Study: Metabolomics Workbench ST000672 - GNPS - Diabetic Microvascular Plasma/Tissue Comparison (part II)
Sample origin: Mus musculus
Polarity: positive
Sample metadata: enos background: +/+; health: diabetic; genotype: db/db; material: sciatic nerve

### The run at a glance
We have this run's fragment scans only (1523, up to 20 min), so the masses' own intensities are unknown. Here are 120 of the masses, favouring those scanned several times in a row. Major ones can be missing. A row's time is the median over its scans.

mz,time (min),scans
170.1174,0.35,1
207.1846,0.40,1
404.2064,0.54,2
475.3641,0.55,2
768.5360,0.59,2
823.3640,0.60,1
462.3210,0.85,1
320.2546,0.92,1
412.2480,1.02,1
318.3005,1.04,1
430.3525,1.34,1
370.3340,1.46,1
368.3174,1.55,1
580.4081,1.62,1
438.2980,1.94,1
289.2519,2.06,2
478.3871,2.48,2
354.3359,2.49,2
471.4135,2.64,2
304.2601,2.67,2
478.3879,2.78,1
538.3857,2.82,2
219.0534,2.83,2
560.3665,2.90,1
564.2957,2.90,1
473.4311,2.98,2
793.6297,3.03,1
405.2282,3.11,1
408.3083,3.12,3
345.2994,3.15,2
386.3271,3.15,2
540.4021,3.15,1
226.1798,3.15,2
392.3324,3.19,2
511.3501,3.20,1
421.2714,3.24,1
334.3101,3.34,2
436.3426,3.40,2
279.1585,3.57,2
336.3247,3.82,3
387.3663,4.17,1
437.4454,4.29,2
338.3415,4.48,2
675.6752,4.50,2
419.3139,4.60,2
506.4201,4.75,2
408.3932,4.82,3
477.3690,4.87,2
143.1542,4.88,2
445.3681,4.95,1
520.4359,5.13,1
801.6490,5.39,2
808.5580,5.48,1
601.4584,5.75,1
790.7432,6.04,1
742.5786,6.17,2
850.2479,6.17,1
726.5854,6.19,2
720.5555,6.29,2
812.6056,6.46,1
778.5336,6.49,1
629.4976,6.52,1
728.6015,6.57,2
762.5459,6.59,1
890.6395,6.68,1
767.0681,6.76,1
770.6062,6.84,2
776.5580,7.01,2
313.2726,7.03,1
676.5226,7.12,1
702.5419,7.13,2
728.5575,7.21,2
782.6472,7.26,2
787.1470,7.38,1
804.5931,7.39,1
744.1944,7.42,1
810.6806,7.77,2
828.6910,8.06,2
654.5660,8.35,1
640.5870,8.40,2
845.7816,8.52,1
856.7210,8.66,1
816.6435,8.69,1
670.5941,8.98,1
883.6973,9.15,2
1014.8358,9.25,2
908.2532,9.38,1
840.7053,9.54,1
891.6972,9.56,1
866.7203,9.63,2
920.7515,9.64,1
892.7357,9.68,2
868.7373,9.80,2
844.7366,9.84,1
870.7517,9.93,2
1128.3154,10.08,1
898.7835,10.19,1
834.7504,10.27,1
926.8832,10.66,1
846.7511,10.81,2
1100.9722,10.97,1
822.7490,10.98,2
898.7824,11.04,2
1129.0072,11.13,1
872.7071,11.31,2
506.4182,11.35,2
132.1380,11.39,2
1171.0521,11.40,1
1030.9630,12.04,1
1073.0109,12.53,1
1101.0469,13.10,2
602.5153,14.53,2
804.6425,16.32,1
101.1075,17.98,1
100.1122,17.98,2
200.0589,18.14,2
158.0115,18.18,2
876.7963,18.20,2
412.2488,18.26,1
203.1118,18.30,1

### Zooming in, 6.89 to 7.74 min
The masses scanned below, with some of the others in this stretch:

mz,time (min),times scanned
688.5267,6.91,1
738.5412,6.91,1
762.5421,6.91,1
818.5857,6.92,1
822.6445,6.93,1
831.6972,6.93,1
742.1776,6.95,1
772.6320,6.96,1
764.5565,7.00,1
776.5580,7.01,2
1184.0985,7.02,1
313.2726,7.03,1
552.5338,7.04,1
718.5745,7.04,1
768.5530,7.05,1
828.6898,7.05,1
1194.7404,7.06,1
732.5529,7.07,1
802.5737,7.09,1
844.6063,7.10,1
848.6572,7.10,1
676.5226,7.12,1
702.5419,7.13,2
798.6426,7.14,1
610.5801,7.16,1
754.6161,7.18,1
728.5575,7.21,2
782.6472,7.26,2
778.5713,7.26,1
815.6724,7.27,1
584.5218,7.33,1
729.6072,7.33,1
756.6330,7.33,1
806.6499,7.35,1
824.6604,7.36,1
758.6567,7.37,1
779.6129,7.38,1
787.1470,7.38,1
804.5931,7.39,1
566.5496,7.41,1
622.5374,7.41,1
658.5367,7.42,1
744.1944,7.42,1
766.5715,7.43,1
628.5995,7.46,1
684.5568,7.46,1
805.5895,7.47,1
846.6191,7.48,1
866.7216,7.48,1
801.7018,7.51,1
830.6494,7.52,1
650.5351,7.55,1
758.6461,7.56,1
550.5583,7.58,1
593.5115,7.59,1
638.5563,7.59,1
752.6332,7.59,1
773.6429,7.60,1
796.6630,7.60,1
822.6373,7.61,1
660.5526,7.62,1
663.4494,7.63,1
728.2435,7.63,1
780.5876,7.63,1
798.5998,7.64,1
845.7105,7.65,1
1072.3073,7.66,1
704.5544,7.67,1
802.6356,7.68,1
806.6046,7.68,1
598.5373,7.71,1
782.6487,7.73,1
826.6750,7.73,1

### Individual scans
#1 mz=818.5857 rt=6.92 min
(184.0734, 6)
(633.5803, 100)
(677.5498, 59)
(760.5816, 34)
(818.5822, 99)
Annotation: Fragments are those of a phosphatidylserine. Mass fits PS 38:1, C44H84NO10P, as [M+H]+.
Peak formulas, by exact mass:
  633.5803 = C41H77O4+
  677.5498 = C38H78O7P+
  760.5816 = C42H83NO8P+
  818.5822 = precursor

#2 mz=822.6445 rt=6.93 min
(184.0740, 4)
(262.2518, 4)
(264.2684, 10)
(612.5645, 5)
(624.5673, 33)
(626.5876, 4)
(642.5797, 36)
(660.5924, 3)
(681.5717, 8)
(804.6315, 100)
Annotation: Lipid HexCer 42:4;O3 (C48H87NO9, [M+H]+); chains and positions are not fixed.
Peak formulas, by exact mass:
  262.2518 = C18H32N+
  264.2684 = C18H34N+
  642.5797 = C42H76NO3+
  804.6315 = C48H86NO8+

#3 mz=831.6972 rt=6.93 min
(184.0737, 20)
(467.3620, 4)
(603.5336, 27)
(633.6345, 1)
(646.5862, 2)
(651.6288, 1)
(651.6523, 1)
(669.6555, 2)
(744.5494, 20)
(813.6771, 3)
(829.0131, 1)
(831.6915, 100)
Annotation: Tentative composition C47H96N2O7P+.

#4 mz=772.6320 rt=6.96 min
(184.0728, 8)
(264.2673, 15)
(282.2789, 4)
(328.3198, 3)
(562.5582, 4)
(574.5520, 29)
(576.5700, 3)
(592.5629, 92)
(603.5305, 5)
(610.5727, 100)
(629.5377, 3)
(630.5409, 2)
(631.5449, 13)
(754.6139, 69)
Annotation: C44H86NO9+; most likely C44H85NO9 as [M+H]+. No structure assigned.
Peak formulas, by exact mass:
  264.2673 = C18H34N+
  282.2789 = C18H36NO+
  574.5520 = C38H72NO2+
  592.5629 = C38H74NO3+
  610.5727 = C38H76NO4+
  754.6139 = C44H84NO8+

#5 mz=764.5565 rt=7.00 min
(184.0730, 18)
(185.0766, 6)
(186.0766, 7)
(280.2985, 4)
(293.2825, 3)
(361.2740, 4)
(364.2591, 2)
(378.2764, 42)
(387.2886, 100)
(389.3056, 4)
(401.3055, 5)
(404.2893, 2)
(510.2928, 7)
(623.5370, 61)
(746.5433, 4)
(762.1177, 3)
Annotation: Ion formula C44H79NO7P+; adduct and structure open. Likely class: Glycerophospholipids.
Peak formulas, by exact mass:
  184.0730 = C5H15NO4P+
  186.0766 = C8H12NO4+
  361.2740 = C23H37O3+
  387.2886 = C25H39O3+
  401.3055 = C26H41O3+

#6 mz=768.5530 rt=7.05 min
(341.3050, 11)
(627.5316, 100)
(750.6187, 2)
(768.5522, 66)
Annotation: Ion formula C43H79NO8P+; adduct and structure open.
Peak formulas, by exact mass:
  341.3050 = C21H41O3+
  627.5316 = C41H71O4+
  768.5522 = precursor

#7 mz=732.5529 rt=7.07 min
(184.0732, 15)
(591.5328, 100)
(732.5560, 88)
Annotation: Ion formula C40H79NO8P+; adduct and structure open. Likely class: Glycerophospholipids.
Peak formulas, by exact mass:
  184.0732 = C5H15NO4P+
  591.5328 = C38H71O4+
  732.5560 = precursor

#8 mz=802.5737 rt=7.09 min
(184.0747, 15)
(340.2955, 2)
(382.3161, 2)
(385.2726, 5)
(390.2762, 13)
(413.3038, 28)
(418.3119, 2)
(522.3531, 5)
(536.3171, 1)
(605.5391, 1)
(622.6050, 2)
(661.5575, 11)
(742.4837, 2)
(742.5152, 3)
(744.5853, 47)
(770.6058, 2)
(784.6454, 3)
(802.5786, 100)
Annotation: Ion formula C47H81NO7P+; adduct and structure open. Likely class: Glycerophospholipids.
Peak formulas, by exact mass:
  184.0747 = C12H10NO+
  418.3119 = C29H40NO+
  522.3531 = C26H53NO7P+
  661.5575 = C45H73O3+
  742.5152 = C44H73NO6P+
  802.5786 = precursor

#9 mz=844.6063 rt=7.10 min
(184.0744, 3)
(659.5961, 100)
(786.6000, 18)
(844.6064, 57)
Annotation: C46H87NO10P+; most likely C46H86NO10P as [M+H]+. No structure assigned. Likely class: Glycerophospholipids.
Peak formulas, by exact mass:
  659.5961 = C43H79O4+
  786.6000 = C44H85NO8P+
  844.6064 = precursor

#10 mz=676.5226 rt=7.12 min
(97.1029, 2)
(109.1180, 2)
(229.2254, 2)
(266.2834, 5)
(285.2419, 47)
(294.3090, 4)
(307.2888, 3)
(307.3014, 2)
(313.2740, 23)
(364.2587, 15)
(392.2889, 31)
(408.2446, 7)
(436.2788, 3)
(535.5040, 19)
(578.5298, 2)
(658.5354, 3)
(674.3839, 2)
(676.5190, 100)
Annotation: Losses from the precursor: C2H8NO4P to 535.5040. Candidate ion formulas, none certain: C39H70N3O6+ 0.48. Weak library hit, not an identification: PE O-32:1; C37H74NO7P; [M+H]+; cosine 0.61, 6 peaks.

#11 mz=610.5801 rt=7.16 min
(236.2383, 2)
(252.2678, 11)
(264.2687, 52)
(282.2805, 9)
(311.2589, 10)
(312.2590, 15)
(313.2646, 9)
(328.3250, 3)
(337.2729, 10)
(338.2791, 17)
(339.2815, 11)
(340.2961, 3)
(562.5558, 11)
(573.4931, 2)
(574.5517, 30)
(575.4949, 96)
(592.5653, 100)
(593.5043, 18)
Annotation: C38H76NO4+; most likely C38H75NO4 as [M+H]+. No structure assigned. This scan alone may not settle the call.
Peak formulas, by exact mass:
  252.2678 = C17H34N+
  264.2687 = C18H34N+
  282.2805 = C18H36NO+
  311.2589 = C19H35O3+
  562.5558 = C37H72NO2+
  574.5517 = C38H72NO2+
  592.5653 = C38H74NO3+

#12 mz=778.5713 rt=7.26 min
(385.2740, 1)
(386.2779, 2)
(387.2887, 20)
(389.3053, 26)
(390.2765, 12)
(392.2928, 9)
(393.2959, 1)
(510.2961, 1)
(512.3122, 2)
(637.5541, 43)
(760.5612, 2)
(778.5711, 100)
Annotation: C45H81NO7P+; most likely C45H80NO7P as [M+H]+. No structure assigned. Likely class: Glycerophospholipids.
Peak formulas, by exact mass:
  387.2887 = C25H39O3+
  389.3053 = C25H41O3+
  512.3122 = C27H47NO6P+
  637.5541 = C43H73O3+
  760.5612 = C45H79NO6P+
  778.5711 = precursor

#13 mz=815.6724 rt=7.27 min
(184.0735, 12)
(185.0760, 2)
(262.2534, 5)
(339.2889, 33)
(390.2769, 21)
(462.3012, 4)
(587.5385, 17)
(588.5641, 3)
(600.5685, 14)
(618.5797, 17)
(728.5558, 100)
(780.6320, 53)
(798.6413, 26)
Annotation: Ion formula C46H91N2O9+; adduct and structure open. Likely class: Sphingolipids.
Peak formulas, by exact mass:
  262.2534 = C18H32N+
  339.2889 = C21H39O3+
  390.2769 = C27H36NO+
  587.5385 = C34H71N2O5+
  618.5797 = C40H76NO3+
  780.6320 = C46H86NO8+
  798.6413 = C46H88NO9+

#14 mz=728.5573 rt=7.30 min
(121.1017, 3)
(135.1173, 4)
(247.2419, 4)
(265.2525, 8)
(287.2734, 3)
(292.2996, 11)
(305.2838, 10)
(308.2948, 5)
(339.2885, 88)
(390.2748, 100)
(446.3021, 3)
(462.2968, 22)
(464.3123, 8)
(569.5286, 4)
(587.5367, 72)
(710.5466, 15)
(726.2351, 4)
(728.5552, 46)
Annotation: Ion formula C41H79NO7P+; adduct and structure open.
Peak formulas, by exact mass:
  247.2419 = C18H31+
  265.2525 = C18H33O+
  292.2996 = C20H38N+
  305.2838 = C21H37O+
  308.2948 = C20H38NO+
  339.2885 = C21H39O3+
  390.2748 = C20H41NO4P+
  462.2968 = C23H45NO6P+
  464.3123 = C23H47NO6P+
  587.5367 = C39H71O3+
  710.5466 = C41H77NO6P+
  728.5552 = precursor

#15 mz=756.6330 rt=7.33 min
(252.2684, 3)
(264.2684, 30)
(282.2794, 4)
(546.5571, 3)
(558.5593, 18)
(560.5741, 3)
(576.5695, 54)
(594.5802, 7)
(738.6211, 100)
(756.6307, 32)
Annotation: Lipid: HexCer 18:1;O2/20:0 (C44H85NO8, [M+H]+).
Peak formulas, by exact mass:
  264.2684 = C18H34N+
  282.2794 = C18H36NO+
  558.5593 = C38H72NO+
  576.5695 = C38H74NO2+
  594.5802 = C38H76NO3+
  738.6211 = C44H84NO7+
  756.6307 = precursor

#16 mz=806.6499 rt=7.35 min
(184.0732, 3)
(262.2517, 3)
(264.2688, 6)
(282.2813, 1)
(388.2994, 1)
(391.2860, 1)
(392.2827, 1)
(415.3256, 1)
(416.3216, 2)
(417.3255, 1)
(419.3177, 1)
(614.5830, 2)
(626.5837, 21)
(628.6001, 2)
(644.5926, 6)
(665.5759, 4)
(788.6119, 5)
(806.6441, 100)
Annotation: C48H88NO8+; most likely C48H89NO9 as [M+H-H2O]+. No structure assigned.
Peak formulas, by exact mass:
  262.2517 = C18H32N+
  264.2688 = C18H34N+
  628.6001 = C42H78NO2+
  665.5759 = C41H77O6+
  788.6119 = C48H84O8+•
  806.6441 = precursor

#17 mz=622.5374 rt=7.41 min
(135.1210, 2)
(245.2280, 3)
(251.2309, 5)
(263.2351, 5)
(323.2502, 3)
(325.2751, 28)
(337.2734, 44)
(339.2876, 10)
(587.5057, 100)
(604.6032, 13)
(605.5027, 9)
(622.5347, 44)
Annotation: Fragments are those of a diacylglycerol. Mass fits DG 17:1_18:2, C38H68O5, as [M+NH4]+.
Peak formulas, by exact mass:
  263.2351 = C18H31O+
  325.2751 = C20H37O3+
  337.2734 = C21H37O3+
  339.2876 = C21H39O3+
  587.5057 = C38H67O4+
  622.5347 = precursor

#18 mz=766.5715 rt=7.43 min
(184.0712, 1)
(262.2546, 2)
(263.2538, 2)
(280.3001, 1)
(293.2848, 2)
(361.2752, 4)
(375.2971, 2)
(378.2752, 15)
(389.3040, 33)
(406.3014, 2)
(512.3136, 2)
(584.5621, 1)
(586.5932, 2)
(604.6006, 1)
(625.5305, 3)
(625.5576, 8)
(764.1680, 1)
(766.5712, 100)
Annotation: Ion formula C44H81NO7P+; adduct and structure open. Likely class: Glycerophospholipids.
Peak formulas, by exact mass:
  262.2546 = C18H32N+
  293.2848 = C20H37O+
  361.2752 = C23H37O3+
  378.2752 = C19H41NO4P+
  389.3040 = C25H41O3+
  512.3136 = C27H47NO6P+
  586.5932 = C40H76NO+
  604.6006 = C40H78NO2+
  625.5305 = C38H74O4P+
  625.5576 = C42H73O3+
  766.5712 = precursor

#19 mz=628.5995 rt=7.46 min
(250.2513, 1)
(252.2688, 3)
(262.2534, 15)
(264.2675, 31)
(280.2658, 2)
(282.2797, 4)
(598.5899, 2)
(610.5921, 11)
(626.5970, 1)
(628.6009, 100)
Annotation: Ion formula C42H78NO2+; adduct and structure open.
Peak formulas, by exact mass:
  252.2688 = C17H34N+
  262.2534 = C18H32N+
  264.2675 = C18H34N+
  282.2797 = C18H36NO+
  598.5899 = C41H76NO+
  610.5921 = C42H76NO+

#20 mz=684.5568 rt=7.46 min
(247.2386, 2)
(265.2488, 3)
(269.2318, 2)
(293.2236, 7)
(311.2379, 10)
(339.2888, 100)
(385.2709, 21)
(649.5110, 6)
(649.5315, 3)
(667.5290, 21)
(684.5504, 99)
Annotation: C43H74NO5+; most likely C43H70O5 as [M+NH4]+. No structure assigned. Likely class: Glycerolipids.
Peak formulas, by exact mass:
  311.2379 = C22H31O+
  339.2888 = C21H39O3+
  385.2709 = C25H37O3+
  667.5290 = C43H71O5+
  684.5504 = precursor

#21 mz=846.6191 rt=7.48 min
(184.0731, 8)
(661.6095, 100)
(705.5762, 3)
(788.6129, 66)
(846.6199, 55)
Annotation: C46H89NO10P+; most likely C46H88NO10P as [M+H]+. No structure assigned.
Peak formulas, by exact mass:
  184.0731 = C5H15NO4P+
  788.6129 = C44H87NO8P+
  846.6199 = precursor

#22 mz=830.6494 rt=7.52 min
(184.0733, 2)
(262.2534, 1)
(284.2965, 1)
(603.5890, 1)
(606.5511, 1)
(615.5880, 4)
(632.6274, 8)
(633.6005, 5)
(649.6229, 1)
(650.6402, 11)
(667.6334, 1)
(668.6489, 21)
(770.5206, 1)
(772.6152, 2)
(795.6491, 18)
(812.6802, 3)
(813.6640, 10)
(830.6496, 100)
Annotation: Likely the lipid HexCer 42:3;O2 (C48H89NO8, [M+Na]+). Another ion of the same compound would help confirm this.
Peak formulas, by exact mass:
  262.2534 = C18H32N+
  284.2965 = C18H38NO+
  632.6274 = C40H83NNaO2+
  633.6005 = C45H77O+
  650.6402 = C42H84NO3+
  830.6496 = precursor

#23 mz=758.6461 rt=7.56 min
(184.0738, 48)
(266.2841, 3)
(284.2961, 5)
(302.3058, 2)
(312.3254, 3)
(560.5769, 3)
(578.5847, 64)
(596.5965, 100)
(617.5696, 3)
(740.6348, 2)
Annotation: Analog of HexCer 40:0;O2; mass difference -28.0313, -C2H4. That gives C44H87NO8 ([M+H]+). Treat the relationship as a lead only.
Peak formulas, by exact mass:
  266.2841 = C18H36N+
  284.2961 = C18H38NO+
  302.3058 = C18H40NO2+
  312.3254 = C20H42NO+
  578.5847 = C38H76NO2+
  596.5965 = C38H78NO3+
  617.5696 = C37H77O6+

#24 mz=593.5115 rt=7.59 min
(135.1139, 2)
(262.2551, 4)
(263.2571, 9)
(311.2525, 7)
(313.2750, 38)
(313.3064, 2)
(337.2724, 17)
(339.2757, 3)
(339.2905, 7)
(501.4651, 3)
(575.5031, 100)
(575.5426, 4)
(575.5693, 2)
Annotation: C37H69O5+; most likely C37H68O5 as [M+H]+. No structure assigned.
Peak formulas, by exact mass:
  313.2750 = C19H37O3+
  337.2724 = C21H37O3+
  339.2905 = C21H39O3+
  575.5031 = C37H67O4+

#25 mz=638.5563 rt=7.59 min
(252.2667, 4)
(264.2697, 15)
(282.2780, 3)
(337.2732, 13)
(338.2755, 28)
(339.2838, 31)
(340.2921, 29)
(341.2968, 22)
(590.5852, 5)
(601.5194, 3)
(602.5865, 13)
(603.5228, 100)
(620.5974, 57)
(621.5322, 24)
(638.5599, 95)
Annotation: Losses from the precursor: NH3 to 621.5322, H2O + NH3 to 603.5228.

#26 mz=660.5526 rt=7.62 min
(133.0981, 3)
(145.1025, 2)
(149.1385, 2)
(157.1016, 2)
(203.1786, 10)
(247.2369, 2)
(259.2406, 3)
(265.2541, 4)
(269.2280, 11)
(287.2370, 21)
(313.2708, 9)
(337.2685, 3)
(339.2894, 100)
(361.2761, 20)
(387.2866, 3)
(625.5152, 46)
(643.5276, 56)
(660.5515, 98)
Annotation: Ion formula C41H74NO5+; adduct and structure open.
Peak formulas, by exact mass:
  203.1786 = C15H23+
  265.2541 = C18H33O+
  269.2280 = C20H29+
  287.2370 = C20H31O+
  339.2894 = C21H39O3+
  625.5152 = C41H69O4+
  643.5276 = C41H71O5+
  660.5515 = precursor

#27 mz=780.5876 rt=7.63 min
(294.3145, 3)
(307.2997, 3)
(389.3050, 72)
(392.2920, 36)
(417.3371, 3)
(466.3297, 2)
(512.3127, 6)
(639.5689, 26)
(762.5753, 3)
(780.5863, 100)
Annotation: A weak lead: PE O-40:5, C45H82NO7P, [M+H]+.
Peak formulas, by exact mass:
  389.3050 = C25H41O3+
  512.3127 = C27H47NO6P+
  639.5689 = C43H75O3+
  762.5753 = C45H81NO6P+
  780.5863 = precursor

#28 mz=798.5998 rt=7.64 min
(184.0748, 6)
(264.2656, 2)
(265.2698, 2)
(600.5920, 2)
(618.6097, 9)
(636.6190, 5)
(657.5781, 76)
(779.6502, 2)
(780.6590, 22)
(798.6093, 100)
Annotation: Formula only (level 4): ion C45H85NO8P+; adduct uncertain.
Peak formulas, by exact mass:
  184.0748 = C12H10NO+
  657.5781 = C43H77O4+
  798.6093 = precursor

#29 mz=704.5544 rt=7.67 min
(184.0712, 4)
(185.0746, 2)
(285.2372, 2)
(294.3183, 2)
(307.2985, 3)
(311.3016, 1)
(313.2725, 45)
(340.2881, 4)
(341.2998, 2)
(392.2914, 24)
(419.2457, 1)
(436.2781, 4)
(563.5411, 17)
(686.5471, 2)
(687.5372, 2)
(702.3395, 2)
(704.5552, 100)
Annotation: Ion formula C39H79NO7P+; adduct and structure open. Likely class: Glycerophospholipids.
Peak formulas, by exact mass:
  307.2985 = C21H39O+
  313.2725 = C19H37O3+
  392.2914 = C20H43NO4P+
  563.5411 = C37H71O3+
  686.5471 = C39H77NO6P+
  704.5552 = precursor

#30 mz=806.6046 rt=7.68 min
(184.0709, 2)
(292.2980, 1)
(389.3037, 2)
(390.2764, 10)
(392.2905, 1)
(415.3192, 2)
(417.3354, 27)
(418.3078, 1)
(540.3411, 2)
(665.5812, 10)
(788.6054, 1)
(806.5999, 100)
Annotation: Ion formula C47H85NO7P+; adduct and structure open.
Peak formulas, by exact mass:
  389.3037 = C25H41O3+
  415.3192 = C27H43O3+
  417.3354 = C27H45O3+
  540.3411 = C29H51NO6P+
  806.5999 = precursor

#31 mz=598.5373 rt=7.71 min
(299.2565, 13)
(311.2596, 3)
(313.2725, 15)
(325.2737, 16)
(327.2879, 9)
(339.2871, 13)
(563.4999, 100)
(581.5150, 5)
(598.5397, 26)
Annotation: C36H72NO5+; most likely C36H68O5 as [M+NH4]+. No structure assigned. Likely class: Glycerolipids.
Peak formulas, by exact mass:
  299.2565 = C18H35O3+
  313.2725 = C19H37O3+
  325.2737 = C20H37O3+
  327.2879 = C20H39O3+
  339.2871 = C21H39O3+
  563.4999 = C36H67O4+
  581.5150 = C36H69O5+
  598.5397 = precursor

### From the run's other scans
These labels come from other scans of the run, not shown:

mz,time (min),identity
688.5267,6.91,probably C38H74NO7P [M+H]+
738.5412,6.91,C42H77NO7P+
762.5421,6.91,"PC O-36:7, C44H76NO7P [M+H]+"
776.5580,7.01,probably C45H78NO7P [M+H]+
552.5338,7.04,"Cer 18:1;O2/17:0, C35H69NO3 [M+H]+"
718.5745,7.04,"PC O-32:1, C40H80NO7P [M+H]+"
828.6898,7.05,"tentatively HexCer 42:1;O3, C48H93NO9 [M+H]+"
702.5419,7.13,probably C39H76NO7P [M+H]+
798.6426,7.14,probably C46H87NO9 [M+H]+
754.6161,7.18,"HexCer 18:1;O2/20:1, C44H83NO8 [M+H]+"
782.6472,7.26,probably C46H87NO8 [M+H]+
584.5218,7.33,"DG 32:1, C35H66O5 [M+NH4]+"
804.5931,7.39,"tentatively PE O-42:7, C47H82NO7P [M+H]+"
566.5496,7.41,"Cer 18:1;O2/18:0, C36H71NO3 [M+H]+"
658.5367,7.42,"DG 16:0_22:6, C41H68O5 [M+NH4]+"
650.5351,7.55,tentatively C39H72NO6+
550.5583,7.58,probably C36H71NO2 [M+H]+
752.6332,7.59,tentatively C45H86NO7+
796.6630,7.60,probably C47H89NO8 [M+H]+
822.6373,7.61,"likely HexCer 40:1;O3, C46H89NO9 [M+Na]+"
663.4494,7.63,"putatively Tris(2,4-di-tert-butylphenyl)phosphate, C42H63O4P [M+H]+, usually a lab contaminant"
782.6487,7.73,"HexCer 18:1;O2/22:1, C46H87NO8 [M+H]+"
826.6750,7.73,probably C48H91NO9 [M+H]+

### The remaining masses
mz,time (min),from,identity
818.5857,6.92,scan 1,"PS 38:1, C44H84NO10P [M+H]+"
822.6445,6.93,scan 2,"HexCer 42:4;O3, C48H87NO9 [M+H]+"
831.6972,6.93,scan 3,tentatively C47H96N2O7P+
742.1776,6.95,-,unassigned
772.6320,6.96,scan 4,probably C44H85NO9 [M+H]+
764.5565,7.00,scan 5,C44H79NO7P+
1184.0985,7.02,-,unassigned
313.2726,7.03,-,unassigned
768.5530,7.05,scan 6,C43H79NO8P+
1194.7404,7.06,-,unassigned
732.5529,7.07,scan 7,C40H79NO8P+
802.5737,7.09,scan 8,C47H81NO7P+
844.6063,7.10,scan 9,probably C46H86NO10P [M+H]+
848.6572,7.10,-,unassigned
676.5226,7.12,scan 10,unassigned
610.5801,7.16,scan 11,probably C38H75NO4 [M+H]+
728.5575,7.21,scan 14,C41H79NO7P+
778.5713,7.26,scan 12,probably C45H80NO7P [M+H]+
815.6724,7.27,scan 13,C46H91N2O9+
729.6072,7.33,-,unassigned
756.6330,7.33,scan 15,"HexCer 18:1;O2/20:0, C44H85NO8 [M+H]+"
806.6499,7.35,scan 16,probably C48H89NO9 [M+H-H2O]+
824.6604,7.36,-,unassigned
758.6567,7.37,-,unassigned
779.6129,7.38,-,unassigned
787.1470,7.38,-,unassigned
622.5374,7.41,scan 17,"DG 17:1_18:2, C38H68O5 [M+NH4]+"
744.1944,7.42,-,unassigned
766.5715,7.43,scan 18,C44H81NO7P+
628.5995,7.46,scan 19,C42H78NO2+
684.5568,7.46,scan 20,probably C43H70O5 [M+NH4]+
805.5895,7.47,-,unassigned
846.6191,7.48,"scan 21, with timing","probably C46H88NO10P [M+H]+, though it may just be [M+K]+ of the molecule that gives 830.6494 (likely HexCer 42:3;O2)"
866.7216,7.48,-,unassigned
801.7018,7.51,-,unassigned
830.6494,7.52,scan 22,"likely HexCer 42:3;O2, C48H89NO8 [M+Na]+"
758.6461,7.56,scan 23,probably C44H87NO8 [M+H]+
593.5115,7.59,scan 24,probably C37H68O5 [M+H]+
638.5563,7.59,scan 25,unassigned
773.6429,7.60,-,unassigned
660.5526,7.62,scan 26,C41H74NO5+
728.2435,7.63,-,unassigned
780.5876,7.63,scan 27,"tentatively PE O-40:5, C45H82NO7P [M+H]+"
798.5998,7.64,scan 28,C45H85NO8P+
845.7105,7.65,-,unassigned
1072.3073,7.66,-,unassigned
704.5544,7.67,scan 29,C39H79NO7P+
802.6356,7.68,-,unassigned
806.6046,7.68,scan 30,C47H85NO7P+
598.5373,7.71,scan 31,probably C36H68O5 [M+NH4]+